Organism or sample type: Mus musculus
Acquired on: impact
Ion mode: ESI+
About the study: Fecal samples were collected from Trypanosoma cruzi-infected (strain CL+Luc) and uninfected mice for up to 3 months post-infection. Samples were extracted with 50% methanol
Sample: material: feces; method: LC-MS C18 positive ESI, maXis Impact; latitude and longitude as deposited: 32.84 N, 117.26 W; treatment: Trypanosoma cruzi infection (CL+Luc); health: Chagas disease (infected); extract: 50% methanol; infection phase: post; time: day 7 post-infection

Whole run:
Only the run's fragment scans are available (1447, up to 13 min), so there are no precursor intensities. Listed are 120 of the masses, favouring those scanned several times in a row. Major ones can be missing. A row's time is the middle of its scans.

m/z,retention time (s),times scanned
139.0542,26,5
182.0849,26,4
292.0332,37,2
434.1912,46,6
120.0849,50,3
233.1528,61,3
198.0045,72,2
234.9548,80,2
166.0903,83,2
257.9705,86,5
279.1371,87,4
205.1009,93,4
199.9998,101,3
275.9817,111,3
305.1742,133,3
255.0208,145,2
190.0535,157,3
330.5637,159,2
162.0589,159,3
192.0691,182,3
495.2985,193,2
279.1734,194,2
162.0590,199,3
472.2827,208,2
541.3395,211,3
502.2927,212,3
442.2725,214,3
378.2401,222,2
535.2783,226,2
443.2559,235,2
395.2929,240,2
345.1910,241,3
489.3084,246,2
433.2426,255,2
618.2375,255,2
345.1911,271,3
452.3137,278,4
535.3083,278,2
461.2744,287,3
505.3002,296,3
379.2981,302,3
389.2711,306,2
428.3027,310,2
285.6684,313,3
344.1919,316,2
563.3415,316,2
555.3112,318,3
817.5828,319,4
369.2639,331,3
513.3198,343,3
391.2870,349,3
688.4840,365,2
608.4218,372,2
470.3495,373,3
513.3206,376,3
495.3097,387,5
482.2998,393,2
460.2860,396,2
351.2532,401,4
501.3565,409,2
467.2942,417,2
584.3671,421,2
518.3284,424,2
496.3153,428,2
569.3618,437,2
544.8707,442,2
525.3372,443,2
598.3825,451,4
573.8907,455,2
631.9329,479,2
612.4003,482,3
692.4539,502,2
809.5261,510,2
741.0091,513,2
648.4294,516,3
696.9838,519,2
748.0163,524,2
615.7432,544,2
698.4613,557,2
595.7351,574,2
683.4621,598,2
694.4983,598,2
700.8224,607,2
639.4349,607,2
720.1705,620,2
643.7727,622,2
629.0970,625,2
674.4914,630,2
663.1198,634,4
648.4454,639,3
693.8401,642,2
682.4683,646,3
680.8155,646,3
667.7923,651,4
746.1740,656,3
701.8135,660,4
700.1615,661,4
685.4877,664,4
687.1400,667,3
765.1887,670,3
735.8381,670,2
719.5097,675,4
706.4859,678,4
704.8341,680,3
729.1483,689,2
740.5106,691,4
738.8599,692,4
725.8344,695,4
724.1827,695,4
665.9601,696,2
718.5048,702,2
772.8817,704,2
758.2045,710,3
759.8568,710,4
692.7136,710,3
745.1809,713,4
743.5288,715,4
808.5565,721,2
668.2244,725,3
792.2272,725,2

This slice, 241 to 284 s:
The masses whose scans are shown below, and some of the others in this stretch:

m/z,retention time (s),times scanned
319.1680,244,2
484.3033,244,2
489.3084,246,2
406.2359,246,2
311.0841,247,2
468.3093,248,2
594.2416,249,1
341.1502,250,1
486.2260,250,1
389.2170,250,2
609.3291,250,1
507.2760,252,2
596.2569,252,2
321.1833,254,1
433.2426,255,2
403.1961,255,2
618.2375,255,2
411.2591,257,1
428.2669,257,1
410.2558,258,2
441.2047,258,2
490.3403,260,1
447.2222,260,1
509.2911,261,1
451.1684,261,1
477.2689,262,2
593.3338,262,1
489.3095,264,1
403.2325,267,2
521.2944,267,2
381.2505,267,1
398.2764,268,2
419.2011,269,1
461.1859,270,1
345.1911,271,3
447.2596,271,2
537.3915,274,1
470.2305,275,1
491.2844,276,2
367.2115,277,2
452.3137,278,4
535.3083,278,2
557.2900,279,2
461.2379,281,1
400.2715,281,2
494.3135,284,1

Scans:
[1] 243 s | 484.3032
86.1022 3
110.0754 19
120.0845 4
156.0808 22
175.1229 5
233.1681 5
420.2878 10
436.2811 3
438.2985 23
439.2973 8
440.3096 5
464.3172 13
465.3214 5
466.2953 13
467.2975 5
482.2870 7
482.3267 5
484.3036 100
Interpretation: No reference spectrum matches. Formula: undetermined. Mass differences fit H2O to 466.2953, CH2O2 to 438.2985, CH2O2 + H2O to 420.2878.

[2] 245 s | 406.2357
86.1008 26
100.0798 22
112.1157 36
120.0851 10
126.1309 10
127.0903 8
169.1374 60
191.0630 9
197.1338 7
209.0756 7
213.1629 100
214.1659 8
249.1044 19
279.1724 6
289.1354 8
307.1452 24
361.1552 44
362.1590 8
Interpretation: Best ion formula, uncertain: C21H32N3O5+. A better scan would help confirm this. Much of the strong signal is not assigned to this ion.

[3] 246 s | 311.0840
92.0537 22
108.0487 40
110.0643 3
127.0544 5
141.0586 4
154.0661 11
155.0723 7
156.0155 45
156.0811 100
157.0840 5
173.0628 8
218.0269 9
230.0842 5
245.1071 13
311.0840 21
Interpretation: Likely Sulfadimethoxine, COc1cc(NS(=O)(=O)c2ccc(N)cc2)nc(OC)n1 (C12H14N4O4S, [M+H]+). Estimated probability 0.79. Likely class: Benzene and substituted derivatives.
Chance of each structure for C12H14N4O4S [M+H]+: Sulfadimethoxine, COc1cc(NS(=O)(=O)c2ccc(N)cc2)nc(OC)n1, p=0.79; sulphamoprine, COc1cc(OC)nc(NS(=O)(=O)c2ccc(N)cc2)n1, p=0.09; Sulfadoxine, COc1ncnc(NS(=O)(=O)c2ccc(N)cc2)c1OC, p=0.05; something else, p=0.07
Peak assignments: 92.0537: C3H10NS+; 108.0487: C3H10NOS+; 127.0544: C10H7+; 155.0723: C8H11O3+; 156.0811: C11H10N+; 245.1071: C12H13N4O2+ (loss of H2O2S); 311.0840: C12H15N4O4S+ (precursor)

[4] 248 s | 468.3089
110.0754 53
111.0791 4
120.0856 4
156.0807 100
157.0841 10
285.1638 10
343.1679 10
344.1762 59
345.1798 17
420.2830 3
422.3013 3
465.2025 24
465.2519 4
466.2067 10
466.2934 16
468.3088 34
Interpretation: Best ion formula, uncertain: C24H42N3O6+. A better scan would help confirm this.

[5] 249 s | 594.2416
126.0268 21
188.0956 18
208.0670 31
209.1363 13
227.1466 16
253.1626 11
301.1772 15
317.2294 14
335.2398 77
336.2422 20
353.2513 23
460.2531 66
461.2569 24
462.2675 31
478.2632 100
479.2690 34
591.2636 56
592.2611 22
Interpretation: Ion C26H44NO10S2+, likely [M+H]+ of C26H43NO10S2; structure open. Estimated probability 0.84. Likely class: Steroids and steroid derivatives.
Chance of each structure for C26H43NO10S2 [M+H]+: CC(CCC(=O)NCCS(=O)(=O)O)C1CCC2C3C(=O)CC4CC(OS(=O)(=O)O)CCC4(C)C3CC(O)C12C (in silico), p=0.04; CC(CCC(=O)NCCS(=O)(=O)O)C1CCC2C3C(OS(=O)(=O)O)CC4CC(=O)CCC4(C)C3CC(O)C12C (in silico), p=0.03; CC(CCC(=O)NCCS(=O)(=O)O)C1CCC2C3C(O)CC4CC(=O)CCC4(C)C3CC(OS(=O)(=O)O)C12C (in silico), p=0.03; something else, p=0.90
Peak assignments: 208.0670: C7H14NO4S+; 209.1363: C13H21S+

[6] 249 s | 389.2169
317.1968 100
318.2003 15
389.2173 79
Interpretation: Best ion formula, uncertain: C17H34NaO8+. Estimated probability 0.80.
Chance of each structure for C17H34O8 [M+Na]+: CCCCOCCOCCOCCOCCOCCOCCC(=O)O, p=0.37; something else, p=0.63

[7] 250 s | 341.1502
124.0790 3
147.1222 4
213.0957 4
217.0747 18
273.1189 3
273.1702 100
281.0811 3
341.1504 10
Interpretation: Ion formula C17H22N2NaO4+; adduct and structure open. This ion alone may not settle the call. Much of the strong signal is not assigned to this ion.

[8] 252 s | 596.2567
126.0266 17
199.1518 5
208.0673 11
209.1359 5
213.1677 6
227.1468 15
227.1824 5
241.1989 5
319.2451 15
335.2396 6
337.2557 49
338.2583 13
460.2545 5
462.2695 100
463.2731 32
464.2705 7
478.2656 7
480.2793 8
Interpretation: Tentatively 3-Sulfocholyltaurine, CC(CCC(=O)NCCS(=O)(=O)O)C1CCC2C3C(O)CC4CC(OS(=O)(=O)O)CCC4(C)C3CC(O)C12C or a related isomer (C26H45NO10S2, [M+H]+). Estimated probability 0.53. Likely class: Steroids and steroid derivatives.
Chance of each structure for C26H45NO10S2 [M+H]+: 3-Sulfocholyltaurine, CC(CCC(=O)NCCS(=O)(=O)O)C1CCC2C3C(O)CC4CC(OS(=O)(=O)O)CCC4(C)C3CC(O)C12C, p=0.40; CC(CCC(=O)NCCS(=O)(=O)O)C1CCC2C3C(OS(=O)(=O)O)CC4CC(O)CCC4(C)C3CC(O)C12C, p=0.13; CC(CCC(=O)NCCS(=O)(=O)O)C1CCC2C3C(OS(=O)(=O)O)C(O)C4CC(O)CCC4(C)C3CCC12C, p=0.06; something else, p=0.41
Peak assignments: 199.1518: C12H23S+; 209.1359: C13H21S+; 213.1677: C13H25S+; 227.1468: C13H23OS+

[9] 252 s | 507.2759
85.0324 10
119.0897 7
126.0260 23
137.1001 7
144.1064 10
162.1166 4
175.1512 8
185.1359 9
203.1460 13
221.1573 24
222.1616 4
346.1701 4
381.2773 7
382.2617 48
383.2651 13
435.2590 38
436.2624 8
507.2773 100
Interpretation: Best ion formula, uncertain: C23H43N2O8S+. Estimated probability 0.51.
Peak assignments: 119.0897: C6H15S+; 185.1359: C11H21S+; 221.1573: C11H25O2S+; 346.1701: C16H28NO5S+; 435.2590: C20H39N2O6S+ (loss of C3H4O2); 507.2773: C23H43N2O8S+ (precursor)

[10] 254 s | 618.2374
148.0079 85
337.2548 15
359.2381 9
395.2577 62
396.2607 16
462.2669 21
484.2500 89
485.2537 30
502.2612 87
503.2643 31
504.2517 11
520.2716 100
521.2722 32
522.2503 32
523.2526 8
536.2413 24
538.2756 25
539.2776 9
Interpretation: Elutes with scan 8, and together they fit one molecule, C26H45NO10S2, as [M+H]+ there and [M+Na]+ here. Tentatively 3-Sulfocholyltaurine, CC(CCC(=O)NCCS(=O)(=O)O)C1CCC2C3C(O)CC4CC(OS(=O)(=O)O)CCC4(C)C3CC(O)C12C or a related isomer (C26H45NO10S2, [M+Na]+). Estimated probability 0.51. Likely class: Steroids and steroid derivatives.
Chance of each structure for C26H45NO10S2 [M+Na]+: 3-Sulfocholyltaurine, CC(CCC(=O)NCCS(=O)(=O)O)C1CCC2C3C(O)CC4CC(OS(=O)(=O)O)CCC4(C)C3CC(O)C12C, p=0.13; CC(CCC(=O)NCCS(=O)(=O)O)C1CCC2C3C(OS(=O)(=O)O)CC4CC(O)CCC4(C)C3CC(O)C12C, p=0.09; CC(CCC(=O)NCCS(=O)(=O)O)C1CCC2C3C(OS(=O)(=O)O)C(O)C4CC(O)CCC4(C)C3CCC12C, p=0.07; something else, p=0.71
Peak assignments: 148.0079: C4H6NO3S+; 504.2517: C24H42NO6S2+; 520.2716: C26H43NNaO6S+ (loss of H2O4S); 522.2503: C25H41NNaO7S+ (loss of CH4O3S); 536.2413: C24H42NO8S2+ (loss of C2H3NaO2); 538.2756: C24H44NO10S+ (loss of C2HNaS)

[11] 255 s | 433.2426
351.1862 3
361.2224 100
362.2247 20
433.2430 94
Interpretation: Ion C19H38NaO9+, likely [M+Na]+ of C19H38O9; structure open. Estimated probability 0.72. Likely class: Carboxylic acids and derivatives.
Chance of each structure for C19H38O9 [M+Na]+: CCCCOCCOCCOCCOCCOCCOCCOCCC(=O)O, p=0.23; something else, p=0.77

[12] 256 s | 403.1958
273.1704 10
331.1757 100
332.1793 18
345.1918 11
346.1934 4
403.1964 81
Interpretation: Ion C17H32NaO9+, likely [M+Na]+ of C17H32O9; structure open. Estimated probability 0.83. Likely class: Carboxylic acids and derivatives.
Chance of each structure for C17H32O9 [M+Na]+: C=CCOCCOCCOCCOCCOCCOCCOCC(=O)O, p=0.21; C=COCCOCCOCCOCCOCCOCCOCCC(=O)O, p=0.13; C=CC(=O)OCCOCCOCCOCCOCCOCCOCCO, p=0.04; something else, p=0.62

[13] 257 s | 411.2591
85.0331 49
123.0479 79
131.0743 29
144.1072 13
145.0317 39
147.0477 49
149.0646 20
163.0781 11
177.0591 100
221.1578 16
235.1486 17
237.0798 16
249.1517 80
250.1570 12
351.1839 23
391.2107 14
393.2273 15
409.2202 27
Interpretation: Appears at about the same time as scan 11, and together they fit one molecule, C19H38O9, as [M+Na]+ there and [M+H]+ here. That would make the ion C19H39O9+.

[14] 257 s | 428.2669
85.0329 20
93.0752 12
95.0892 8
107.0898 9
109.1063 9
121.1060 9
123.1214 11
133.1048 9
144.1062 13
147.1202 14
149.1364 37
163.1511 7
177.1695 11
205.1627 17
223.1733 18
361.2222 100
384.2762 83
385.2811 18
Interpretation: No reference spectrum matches. Formula: undetermined. Mass differences fit CO2 to 384.2762.

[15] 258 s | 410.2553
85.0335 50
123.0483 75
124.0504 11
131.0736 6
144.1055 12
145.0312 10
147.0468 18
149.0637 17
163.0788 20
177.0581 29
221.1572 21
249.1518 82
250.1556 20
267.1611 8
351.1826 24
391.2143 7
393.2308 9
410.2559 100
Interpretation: Best ion formula, uncertain: C22H36NO6+.

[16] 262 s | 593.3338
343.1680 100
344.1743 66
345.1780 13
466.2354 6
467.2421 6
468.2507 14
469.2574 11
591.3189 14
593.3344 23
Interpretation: Ion C33H45N4O6+, likely [M+H]+ of C33H44N4O6; structure open. Estimated probability 0.88. Likely class: Tetrapyrroles and derivatives.
Chance of each structure for C33H44N4O6 [M+H]+: CCC1=C(C)C(=O)NC1CC1=NC(=Cc2[nH]c(CC3NC(=O)C(CC)C3C)c(C)c2CCC(=O)O)C(CCC(=O)O)=C1C (in silico), p=0.12; CCC=C(C)C(Cc1[nH]c(C=C2N=C(CC3NC(=O)C(C)=C3CC)C(C)=C2CCC(=O)O)c(CCC(=O)O)c1C)NC=O, p=0.04; something else, p=0.84
Peak assignments: 343.1680: C19H23N2O4+; 466.2354: C26H32N3O5+; 467.2421: C28H35O6+; 468.2507: C26H34N3O5+; 469.2574: C28H37O6+; 593.3344: C33H45N4O6+ (precursor)

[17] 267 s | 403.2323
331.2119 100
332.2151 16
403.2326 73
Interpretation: Ion C18H36NaO8+, likely [M+Na]+ of C18H36O8; structure open. Estimated probability 0.85.

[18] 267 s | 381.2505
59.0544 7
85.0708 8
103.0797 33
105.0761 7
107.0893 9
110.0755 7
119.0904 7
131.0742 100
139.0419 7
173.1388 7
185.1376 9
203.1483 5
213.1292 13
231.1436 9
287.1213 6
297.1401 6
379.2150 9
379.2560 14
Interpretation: Elutes with scan 17, and the two masses fit one molecule, C18H36O8, as [M+Na]+ there and [M+H]+ here. That would make the ion C18H37O8+.

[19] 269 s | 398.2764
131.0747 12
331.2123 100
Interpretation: Elutes with scan 17, and together they fit one molecule, C18H36O8, as [M+Na]+ there and [M+NH4]+ here. So this ion is probably C18H40NO8+.
Peak assignments: 331.2123: C17H31O6+

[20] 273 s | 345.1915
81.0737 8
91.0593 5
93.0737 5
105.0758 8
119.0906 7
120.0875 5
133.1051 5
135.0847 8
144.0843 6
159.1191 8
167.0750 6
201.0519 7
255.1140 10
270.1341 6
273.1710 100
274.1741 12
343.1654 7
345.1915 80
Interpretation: Best ion formula, uncertain: C15H30NaO7+. A better scan would help confirm this. Estimated probability 0.72.
Chance of each structure for C15H30O7 [M+Na]+: CCCCOCCOCCOCCOCCOCCC(=O)O, p=0.31; CC(O)COC(C)COC(C)COC(C)COCCC(=O)O, p=0.05; something else, p=0.64
Peak assignments: 159.1191: C12H15+; 345.1915: C15H30NaO7+ (precursor)

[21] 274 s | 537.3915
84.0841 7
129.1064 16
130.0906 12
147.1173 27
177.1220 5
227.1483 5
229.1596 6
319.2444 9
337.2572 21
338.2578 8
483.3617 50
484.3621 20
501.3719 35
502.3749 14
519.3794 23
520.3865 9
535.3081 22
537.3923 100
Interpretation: Tentatively Lys-CA, CC(CCC(=O)NC(CCCCN)C(=O)O)C1CCC2C3C(O)CC4CC(O)CCC4(C)C3CC(O)C12C (C30H52N2O6, [M+H]+). Estimated probability 0.54. Likely class: Steroids and steroid derivatives.
Chance of each structure for C30H52N2O6 [M+H]+: Lys-CA, CC(CCC(=O)NC(CCCCN)C(=O)O)C1CCC2C3C(O)CC4CC(O)CCC4(C)C3CC(O)C12C, p=0.54; something else, p=0.46
Peak assignments: 147.1173: C11H15+; 229.1596: C16H21O+; 483.3617: C30H47N2O3+ (loss of 3 H2O); 501.3719: C30H49N2O4+ (loss of 2 H2O); 519.3794: C30H51N2O5+ (loss of H2O); 537.3923: C30H53N2O6+ (precursor)

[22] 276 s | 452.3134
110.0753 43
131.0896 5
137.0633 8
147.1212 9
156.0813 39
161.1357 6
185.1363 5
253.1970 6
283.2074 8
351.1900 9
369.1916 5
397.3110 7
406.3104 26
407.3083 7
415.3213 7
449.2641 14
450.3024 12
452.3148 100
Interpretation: Best ion formula, uncertain: C24H42N3O5+.

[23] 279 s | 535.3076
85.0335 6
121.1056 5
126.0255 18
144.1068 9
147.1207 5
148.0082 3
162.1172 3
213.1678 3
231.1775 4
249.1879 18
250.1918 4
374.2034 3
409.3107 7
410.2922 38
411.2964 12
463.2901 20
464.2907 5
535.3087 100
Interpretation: Best ion formula, uncertain: C25H47N2O8S+. Estimated probability 0.64.
Chance of each structure for C25H46N2O8S [M+H]+: C[N+](C)(C)CC(CC(=O)[O-])OC(=O)CCCCCCCC=CCCCCCC(=O)NCCS(=O)(=O)O (in silico), p=0.22; something else, p=0.78
Peak assignments: 147.1207: C8H19S+; 148.0082: C4H6NO3S+; 213.1678: C13H25S+; 374.2034: C18H32NO5S+; 463.2901: C22H43N2O6S+ (loss of C3H4O2); 535.3087: C25H47N2O8S+ (precursor)

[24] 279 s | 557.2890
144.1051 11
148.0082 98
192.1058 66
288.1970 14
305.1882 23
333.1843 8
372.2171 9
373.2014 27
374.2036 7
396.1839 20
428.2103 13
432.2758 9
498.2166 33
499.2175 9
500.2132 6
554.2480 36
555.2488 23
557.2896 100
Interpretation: Ion C25H46N2NaO8S+, likely [M+Na]+ of C25H46N2O8S; structure open. This ion alone may not settle the call. Estimated probability 0.70.
Peak assignments: 148.0082: C4H6NO3S+; 192.1058: C8H18NO2S+; 396.1839: C18H31NNaO5S+; 498.2166: C22H37NNaO8S+ (loss of C3H9N); 557.2896: C25H46N2NaO8S+ (precursor)

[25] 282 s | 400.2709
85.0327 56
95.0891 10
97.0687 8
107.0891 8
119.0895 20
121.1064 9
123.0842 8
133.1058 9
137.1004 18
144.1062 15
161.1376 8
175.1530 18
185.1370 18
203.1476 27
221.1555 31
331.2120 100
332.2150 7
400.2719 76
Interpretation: Ion formula C21H38NO6+; adduct and structure open.

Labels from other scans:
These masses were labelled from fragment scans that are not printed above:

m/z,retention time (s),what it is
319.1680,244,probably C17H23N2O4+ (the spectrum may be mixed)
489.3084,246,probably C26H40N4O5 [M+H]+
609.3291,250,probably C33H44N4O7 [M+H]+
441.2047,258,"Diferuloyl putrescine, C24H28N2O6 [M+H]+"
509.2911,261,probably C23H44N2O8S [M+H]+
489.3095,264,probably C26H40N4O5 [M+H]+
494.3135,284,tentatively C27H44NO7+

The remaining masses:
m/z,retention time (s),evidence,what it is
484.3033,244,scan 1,not assigned
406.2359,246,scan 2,tentatively C21H32N3O5+ (the spectrum may be mixed)
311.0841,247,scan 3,"likely Sulfadimethoxine, C12H14N4O4S [M+H]+, often an added standard"
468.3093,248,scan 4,tentatively C24H42N3O6+
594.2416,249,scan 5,probably C26H43NO10S2 [M+H]+
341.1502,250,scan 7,probably C17H22N2NaO4+ (the spectrum may be mixed)
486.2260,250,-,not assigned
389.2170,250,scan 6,"tentatively C17H34NaO8+, in a PEG-type series, so probably a contaminant"
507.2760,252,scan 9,tentatively C23H43N2O8S+
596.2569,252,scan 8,"tentatively 3-Sulfocholyltaurine or an isomer, C26H45NO10S2 [M+H]+"
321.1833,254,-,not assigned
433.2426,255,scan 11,"probably C19H38O9 [M+Na]+, in a PEG-type series, so probably a contaminant"
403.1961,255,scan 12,probably C17H32O9 [M+Na]+
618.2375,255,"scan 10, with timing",probably [M+Na]+ of the molecule that gives 596.2569 (tentatively 3-Sulfocholyltaurine or an isomer)
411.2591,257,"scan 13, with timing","probably [M+H]+ of the molecule that gives 433.2426 (C19H38O9), in a PEG-type series, so probably a contaminant"
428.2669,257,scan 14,not assigned
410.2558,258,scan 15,tentatively C22H36NO6+
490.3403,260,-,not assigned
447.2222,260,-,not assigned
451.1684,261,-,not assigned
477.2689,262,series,"likely an ethoxylated polymer, in a series with steps of C2H4O"
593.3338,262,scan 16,probably C33H44N4O6 [M+H]+
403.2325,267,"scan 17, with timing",probably [M+Na]+ of the molecule that gives 398.2764 (C18H36O8)
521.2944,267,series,"likely an ethoxylated polymer, in a series with steps of C2H4O"
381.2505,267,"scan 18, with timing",probably [M+H]+ of the molecule that gives 398.2764 (C18H36O8)
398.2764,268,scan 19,probably C18H36O8 [M+NH4]+
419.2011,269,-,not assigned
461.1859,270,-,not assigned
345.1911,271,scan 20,"tentatively C15H30NaO7+, in a PEG-type series, so probably a contaminant"
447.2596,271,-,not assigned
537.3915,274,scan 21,"tentatively Lys-CA, C30H52N2O6 [M+H]+"
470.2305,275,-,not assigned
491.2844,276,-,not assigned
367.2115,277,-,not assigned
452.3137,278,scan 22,tentatively C24H42N3O5+
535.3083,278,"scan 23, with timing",probably [M+H]+ of the molecule that gives 557.2900 (C25H46N2O8S)
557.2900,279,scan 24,probably C25H46N2O8S [M+Na]+
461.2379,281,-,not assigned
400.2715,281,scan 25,probably C21H38NO6+

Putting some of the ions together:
- At 252 s, 2 masses probably come from one molecule, tentatively 3-Sulfocholyltaurine or an isomer (C26H45NO10S2): 596.2569 [M+H]+ and 618.2375 [M+Na]+.
- At 255 s, 2 masses probably come from one molecule, C19H38O9, in a PEG-type series, so probably a contaminant: 433.2426 [M+Na]+ and 411.2591 [M+H]+.
- At 268 s, 3 masses probably come from one molecule, C18H36O8: 398.2764 [M+NH4]+, 381.2505 [M+H]+ and 403.2325 [M+Na]+.
- At 279 s, 2 masses probably come from one molecule, C25H46N2O8S: 557.2900 [M+Na]+ and 535.3083 [M+H]+.